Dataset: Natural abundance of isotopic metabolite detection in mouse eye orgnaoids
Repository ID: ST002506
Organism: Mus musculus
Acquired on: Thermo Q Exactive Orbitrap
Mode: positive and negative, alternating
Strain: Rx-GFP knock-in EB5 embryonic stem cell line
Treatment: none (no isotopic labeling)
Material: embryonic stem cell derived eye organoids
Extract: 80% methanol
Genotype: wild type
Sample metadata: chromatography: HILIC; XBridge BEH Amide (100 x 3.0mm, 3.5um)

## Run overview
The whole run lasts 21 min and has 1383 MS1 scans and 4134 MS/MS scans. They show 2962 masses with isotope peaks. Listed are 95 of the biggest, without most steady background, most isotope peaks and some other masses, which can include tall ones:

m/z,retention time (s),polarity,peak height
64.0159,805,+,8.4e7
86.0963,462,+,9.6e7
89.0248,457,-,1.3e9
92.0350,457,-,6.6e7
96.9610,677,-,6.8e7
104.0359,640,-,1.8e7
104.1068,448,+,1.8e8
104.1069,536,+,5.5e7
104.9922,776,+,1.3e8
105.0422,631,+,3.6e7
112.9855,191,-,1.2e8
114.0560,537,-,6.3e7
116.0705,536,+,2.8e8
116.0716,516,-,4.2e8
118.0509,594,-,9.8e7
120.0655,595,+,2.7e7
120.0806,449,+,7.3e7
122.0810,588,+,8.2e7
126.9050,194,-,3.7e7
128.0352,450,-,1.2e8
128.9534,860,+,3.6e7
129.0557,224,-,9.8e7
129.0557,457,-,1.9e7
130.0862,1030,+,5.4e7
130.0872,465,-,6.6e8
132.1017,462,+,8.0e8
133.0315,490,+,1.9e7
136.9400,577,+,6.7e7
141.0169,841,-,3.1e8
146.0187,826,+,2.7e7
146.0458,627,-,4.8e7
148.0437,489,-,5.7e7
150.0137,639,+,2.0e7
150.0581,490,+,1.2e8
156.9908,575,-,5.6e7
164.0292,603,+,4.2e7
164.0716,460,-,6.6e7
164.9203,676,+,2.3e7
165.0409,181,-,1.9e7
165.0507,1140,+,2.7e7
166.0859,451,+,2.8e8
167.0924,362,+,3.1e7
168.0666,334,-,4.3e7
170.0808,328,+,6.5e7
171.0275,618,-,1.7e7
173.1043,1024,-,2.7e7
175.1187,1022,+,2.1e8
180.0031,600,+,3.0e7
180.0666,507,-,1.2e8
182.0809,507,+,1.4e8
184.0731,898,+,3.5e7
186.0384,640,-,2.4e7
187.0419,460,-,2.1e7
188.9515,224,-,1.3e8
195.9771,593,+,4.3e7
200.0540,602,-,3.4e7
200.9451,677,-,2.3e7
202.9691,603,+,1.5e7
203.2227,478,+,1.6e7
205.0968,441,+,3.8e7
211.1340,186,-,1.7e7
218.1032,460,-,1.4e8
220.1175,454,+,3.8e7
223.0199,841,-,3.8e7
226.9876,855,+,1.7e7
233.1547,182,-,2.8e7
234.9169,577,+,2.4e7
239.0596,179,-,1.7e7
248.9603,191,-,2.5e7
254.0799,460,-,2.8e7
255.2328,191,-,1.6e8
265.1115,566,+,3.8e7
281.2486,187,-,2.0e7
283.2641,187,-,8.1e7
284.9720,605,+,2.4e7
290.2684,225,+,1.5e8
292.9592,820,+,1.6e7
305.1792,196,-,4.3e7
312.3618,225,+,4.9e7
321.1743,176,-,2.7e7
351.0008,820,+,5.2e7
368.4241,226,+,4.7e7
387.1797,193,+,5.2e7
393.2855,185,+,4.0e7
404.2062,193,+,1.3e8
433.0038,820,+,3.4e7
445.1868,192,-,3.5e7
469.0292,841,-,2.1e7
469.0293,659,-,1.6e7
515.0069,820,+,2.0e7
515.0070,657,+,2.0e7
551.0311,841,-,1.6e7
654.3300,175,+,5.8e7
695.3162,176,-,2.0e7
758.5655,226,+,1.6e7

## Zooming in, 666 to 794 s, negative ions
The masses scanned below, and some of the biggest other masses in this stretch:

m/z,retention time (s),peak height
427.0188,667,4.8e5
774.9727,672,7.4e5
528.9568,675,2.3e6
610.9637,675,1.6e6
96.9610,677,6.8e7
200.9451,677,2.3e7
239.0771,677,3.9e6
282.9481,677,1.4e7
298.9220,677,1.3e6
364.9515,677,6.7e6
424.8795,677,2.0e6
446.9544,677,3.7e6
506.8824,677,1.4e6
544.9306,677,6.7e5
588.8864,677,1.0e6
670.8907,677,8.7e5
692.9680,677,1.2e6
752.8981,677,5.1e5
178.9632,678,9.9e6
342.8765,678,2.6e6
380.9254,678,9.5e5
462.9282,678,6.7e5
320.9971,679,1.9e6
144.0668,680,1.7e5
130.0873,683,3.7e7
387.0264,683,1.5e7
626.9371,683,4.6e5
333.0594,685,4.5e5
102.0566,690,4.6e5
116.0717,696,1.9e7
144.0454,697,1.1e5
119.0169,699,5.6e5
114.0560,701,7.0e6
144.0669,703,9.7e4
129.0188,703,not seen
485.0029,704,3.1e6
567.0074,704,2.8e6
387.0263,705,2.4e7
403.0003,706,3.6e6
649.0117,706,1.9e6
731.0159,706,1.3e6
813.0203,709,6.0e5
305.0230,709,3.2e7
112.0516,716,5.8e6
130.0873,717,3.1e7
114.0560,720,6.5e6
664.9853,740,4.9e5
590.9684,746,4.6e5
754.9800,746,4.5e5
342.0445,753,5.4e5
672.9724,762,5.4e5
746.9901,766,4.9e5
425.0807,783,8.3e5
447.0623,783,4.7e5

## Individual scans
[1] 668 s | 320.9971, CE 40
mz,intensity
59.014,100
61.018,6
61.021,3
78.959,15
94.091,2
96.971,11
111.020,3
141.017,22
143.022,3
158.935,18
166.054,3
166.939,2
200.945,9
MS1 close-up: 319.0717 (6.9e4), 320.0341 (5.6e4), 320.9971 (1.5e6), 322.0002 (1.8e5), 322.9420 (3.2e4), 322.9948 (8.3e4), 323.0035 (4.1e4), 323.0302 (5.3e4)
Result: Probably not a sample metabolite as such: salt cluster ion, C6H12O10PNa2-. (p = 0.89)

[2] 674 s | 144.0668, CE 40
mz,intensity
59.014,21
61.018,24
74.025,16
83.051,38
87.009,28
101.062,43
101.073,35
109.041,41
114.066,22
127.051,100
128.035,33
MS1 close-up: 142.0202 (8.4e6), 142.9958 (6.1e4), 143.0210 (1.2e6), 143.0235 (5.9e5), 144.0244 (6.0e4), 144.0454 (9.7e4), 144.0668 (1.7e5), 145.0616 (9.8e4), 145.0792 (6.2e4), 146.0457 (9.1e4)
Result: Ion formula C6H10NO3-; adduct and structure open.

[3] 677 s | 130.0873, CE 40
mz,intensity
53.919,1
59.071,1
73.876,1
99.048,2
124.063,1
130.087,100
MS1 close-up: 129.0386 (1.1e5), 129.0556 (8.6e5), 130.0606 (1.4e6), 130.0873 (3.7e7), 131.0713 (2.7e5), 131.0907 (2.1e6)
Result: Ion formula C6H12NO2-; adduct and structure open.

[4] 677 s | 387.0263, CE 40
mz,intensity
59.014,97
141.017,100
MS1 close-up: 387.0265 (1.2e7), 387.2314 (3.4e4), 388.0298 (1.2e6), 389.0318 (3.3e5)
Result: Probably not a sample metabolite as such: salt cluster ion, C10H15O10Na4-. (p = 0.95)

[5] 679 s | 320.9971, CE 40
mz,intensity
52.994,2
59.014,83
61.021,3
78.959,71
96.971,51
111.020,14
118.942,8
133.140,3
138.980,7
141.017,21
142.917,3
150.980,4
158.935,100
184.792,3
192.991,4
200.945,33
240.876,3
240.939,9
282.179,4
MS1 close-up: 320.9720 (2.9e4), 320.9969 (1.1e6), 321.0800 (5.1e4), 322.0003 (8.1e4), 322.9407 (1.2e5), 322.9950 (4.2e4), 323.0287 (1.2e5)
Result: Probably not a sample metabolite as such: salt cluster ion, C6H12O10PNa2-. (p = 0.89)

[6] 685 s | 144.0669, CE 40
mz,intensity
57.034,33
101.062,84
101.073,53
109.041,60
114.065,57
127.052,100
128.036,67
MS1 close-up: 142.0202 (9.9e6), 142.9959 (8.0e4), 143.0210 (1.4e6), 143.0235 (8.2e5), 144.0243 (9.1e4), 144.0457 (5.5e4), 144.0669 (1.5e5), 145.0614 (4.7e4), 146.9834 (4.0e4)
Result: Best ion formula, uncertain: C6H10NO3-. Some main peaks are unassigned, so the spectrum may be mixed.

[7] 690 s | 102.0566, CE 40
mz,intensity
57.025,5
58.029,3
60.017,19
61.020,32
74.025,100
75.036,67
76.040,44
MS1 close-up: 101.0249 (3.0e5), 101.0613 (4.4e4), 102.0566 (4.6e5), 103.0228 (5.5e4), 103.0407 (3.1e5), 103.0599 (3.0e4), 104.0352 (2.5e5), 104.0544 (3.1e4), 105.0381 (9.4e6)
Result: Losses from the precursor: C2H4 to 74.025. Low-mass fragments fit 76.040 C2H6NO2-, 74.025 C2H4NO2-. Commonly read as 74.025 (glycinate), though other structures fit.

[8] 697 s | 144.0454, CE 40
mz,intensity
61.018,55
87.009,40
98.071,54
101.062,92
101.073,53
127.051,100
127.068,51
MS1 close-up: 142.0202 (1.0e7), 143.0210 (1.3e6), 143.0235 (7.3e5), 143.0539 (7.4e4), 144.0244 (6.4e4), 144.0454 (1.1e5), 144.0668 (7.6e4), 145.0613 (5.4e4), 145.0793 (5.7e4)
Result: Best ion formula, uncertain: C9H6NO-. Some main peaks are unassigned, so the spectrum may be mixed. The spectrum may be mixed.

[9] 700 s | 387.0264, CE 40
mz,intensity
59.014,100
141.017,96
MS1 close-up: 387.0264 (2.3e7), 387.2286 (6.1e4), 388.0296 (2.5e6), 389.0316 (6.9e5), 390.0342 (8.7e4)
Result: Probably not a sample metabolite as such: salt cluster ion, C10H15O10Na4-. (p = 0.95)

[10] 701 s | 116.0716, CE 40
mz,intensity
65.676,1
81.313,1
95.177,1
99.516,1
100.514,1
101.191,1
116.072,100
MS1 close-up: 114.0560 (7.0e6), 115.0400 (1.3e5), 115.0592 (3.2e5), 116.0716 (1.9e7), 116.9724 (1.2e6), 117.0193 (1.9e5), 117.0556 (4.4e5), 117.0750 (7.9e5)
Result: Ion formula C5H10NO2-; adduct and structure open. This scan alone may not settle the call.

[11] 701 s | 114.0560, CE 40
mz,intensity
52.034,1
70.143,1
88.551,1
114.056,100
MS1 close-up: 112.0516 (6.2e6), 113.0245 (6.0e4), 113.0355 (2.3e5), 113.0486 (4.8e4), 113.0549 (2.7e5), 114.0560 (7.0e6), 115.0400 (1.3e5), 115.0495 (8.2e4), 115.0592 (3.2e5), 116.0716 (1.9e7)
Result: Ion formula C5H8NO2-; adduct and structure open. This scan alone may not settle the call.

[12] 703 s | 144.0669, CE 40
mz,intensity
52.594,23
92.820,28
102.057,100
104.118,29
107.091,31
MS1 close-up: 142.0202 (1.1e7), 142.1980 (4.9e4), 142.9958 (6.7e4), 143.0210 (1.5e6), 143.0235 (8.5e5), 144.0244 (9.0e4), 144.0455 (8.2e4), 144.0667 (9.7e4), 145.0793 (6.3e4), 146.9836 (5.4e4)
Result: Best ion formula, uncertain: C6H10NO3-. Some main peaks are unassigned, so the spectrum may be mixed. The spectrum may be mixed.

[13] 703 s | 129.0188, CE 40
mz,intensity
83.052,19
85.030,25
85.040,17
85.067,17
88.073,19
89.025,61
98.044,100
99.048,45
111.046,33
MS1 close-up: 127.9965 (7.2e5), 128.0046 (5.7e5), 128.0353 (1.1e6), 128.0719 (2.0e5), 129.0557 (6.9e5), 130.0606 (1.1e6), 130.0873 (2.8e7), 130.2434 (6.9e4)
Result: Losses from the precursor: CO2 to 85.030. Low-mass fragments fit 89.025 C3H5O3-, 85.030 C4H5O2-. Commonly read as 89.025 (lactate), though other structures fit.

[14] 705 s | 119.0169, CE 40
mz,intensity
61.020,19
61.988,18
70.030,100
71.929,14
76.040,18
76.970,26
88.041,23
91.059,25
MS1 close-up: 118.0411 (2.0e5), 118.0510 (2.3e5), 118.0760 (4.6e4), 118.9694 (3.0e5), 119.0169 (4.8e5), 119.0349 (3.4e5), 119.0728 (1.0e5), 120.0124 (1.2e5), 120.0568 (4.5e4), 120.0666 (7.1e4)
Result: Unknown. The spectrum may be mixed.

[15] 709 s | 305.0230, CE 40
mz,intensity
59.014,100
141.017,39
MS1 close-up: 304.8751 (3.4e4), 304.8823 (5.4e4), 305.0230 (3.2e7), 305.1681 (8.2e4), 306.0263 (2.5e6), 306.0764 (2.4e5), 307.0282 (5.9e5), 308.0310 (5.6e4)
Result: Probably not a sample metabolite as such: salt cluster ion, C8H12O8Na3-. (p = 0.97)

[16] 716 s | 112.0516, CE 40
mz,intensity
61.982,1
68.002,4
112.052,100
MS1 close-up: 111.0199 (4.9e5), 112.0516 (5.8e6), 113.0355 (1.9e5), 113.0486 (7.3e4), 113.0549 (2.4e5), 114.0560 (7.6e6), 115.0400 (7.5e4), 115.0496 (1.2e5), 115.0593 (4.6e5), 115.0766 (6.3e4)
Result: Likely formula C4H7N3O ([M-H]-, ion C4H6N3O-). This scan alone may not settle the call. (p = 0.84).
Fragment ions:
  68.002 C2N2O-•
  112.052 C4H6N3O- (precursor)

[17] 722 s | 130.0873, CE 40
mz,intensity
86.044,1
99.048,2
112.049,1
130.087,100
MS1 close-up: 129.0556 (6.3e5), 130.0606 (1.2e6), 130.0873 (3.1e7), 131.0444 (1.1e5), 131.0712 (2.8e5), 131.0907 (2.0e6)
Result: Best ion formula, uncertain: C6H12NO2-.

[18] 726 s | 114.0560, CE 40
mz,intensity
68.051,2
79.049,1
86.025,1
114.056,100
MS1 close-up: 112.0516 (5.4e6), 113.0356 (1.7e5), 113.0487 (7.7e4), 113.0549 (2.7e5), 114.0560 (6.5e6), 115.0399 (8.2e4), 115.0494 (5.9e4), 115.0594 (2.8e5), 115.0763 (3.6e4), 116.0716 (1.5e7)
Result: Ion formula C5H8NO2-; adduct and structure open. (p = 1.00).
Fragment ions:
  68.051 C4H6N- (loss of CH2O2)
  86.025 C3H4NO2- (loss of C2H4)
  114.056 C5H8NO2- (precursor)

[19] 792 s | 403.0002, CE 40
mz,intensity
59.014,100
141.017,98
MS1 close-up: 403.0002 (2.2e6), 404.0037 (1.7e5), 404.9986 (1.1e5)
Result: Probably not a sample metabolite as such: salt cluster ion, C8H15O12PNa3-. (p = 0.97)

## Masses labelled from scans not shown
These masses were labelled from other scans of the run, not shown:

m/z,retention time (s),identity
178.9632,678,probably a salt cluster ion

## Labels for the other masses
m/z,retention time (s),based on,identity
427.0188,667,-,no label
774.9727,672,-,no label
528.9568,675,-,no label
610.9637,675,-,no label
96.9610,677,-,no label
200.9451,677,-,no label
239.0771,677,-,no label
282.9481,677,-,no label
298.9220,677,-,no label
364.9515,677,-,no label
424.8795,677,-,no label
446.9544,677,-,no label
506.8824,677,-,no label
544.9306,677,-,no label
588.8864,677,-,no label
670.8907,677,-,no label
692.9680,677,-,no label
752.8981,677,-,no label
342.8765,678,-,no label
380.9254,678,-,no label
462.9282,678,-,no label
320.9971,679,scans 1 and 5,probably a salt cluster ion
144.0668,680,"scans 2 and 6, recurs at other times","probably C6H10NO3- (perhaps background, or a peak's tail)"
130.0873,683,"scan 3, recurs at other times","probably C6H12NO2- (perhaps background, or a peak's tail)"
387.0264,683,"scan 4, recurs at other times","probably a salt cluster ion (perhaps background, or a peak's tail)"
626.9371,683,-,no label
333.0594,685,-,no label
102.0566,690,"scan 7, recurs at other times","no label (perhaps background, or a peak's tail)"
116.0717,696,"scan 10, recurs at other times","probably C5H10NO2- (perhaps background, or a peak's tail)"
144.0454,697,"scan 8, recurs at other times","tentatively C9H6NO- (the spectrum may be mixed) (perhaps background, or a peak's tail)"
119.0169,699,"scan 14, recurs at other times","no label (perhaps background, or a peak's tail)"
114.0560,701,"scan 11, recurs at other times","probably C5H8NO2- (perhaps background, or a peak's tail)"
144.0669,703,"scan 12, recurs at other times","tentatively C6H10NO3- (the spectrum may be mixed) (perhaps background, or a peak's tail)"
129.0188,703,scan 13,no label
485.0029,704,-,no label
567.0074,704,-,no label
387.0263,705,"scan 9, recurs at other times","probably a salt cluster ion (perhaps background, or a peak's tail)"
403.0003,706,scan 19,probably a salt cluster ion
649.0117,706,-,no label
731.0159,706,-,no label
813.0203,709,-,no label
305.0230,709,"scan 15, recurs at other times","probably a salt cluster ion (perhaps background, or a peak's tail)"
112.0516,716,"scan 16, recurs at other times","probably C4H7N3O [M-H]- (perhaps background, or a peak's tail)"
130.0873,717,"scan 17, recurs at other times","tentatively C6H12NO2- (perhaps background, or a peak's tail)"
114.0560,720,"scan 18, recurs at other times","C5H8NO2- (perhaps background, or a peak's tail)"
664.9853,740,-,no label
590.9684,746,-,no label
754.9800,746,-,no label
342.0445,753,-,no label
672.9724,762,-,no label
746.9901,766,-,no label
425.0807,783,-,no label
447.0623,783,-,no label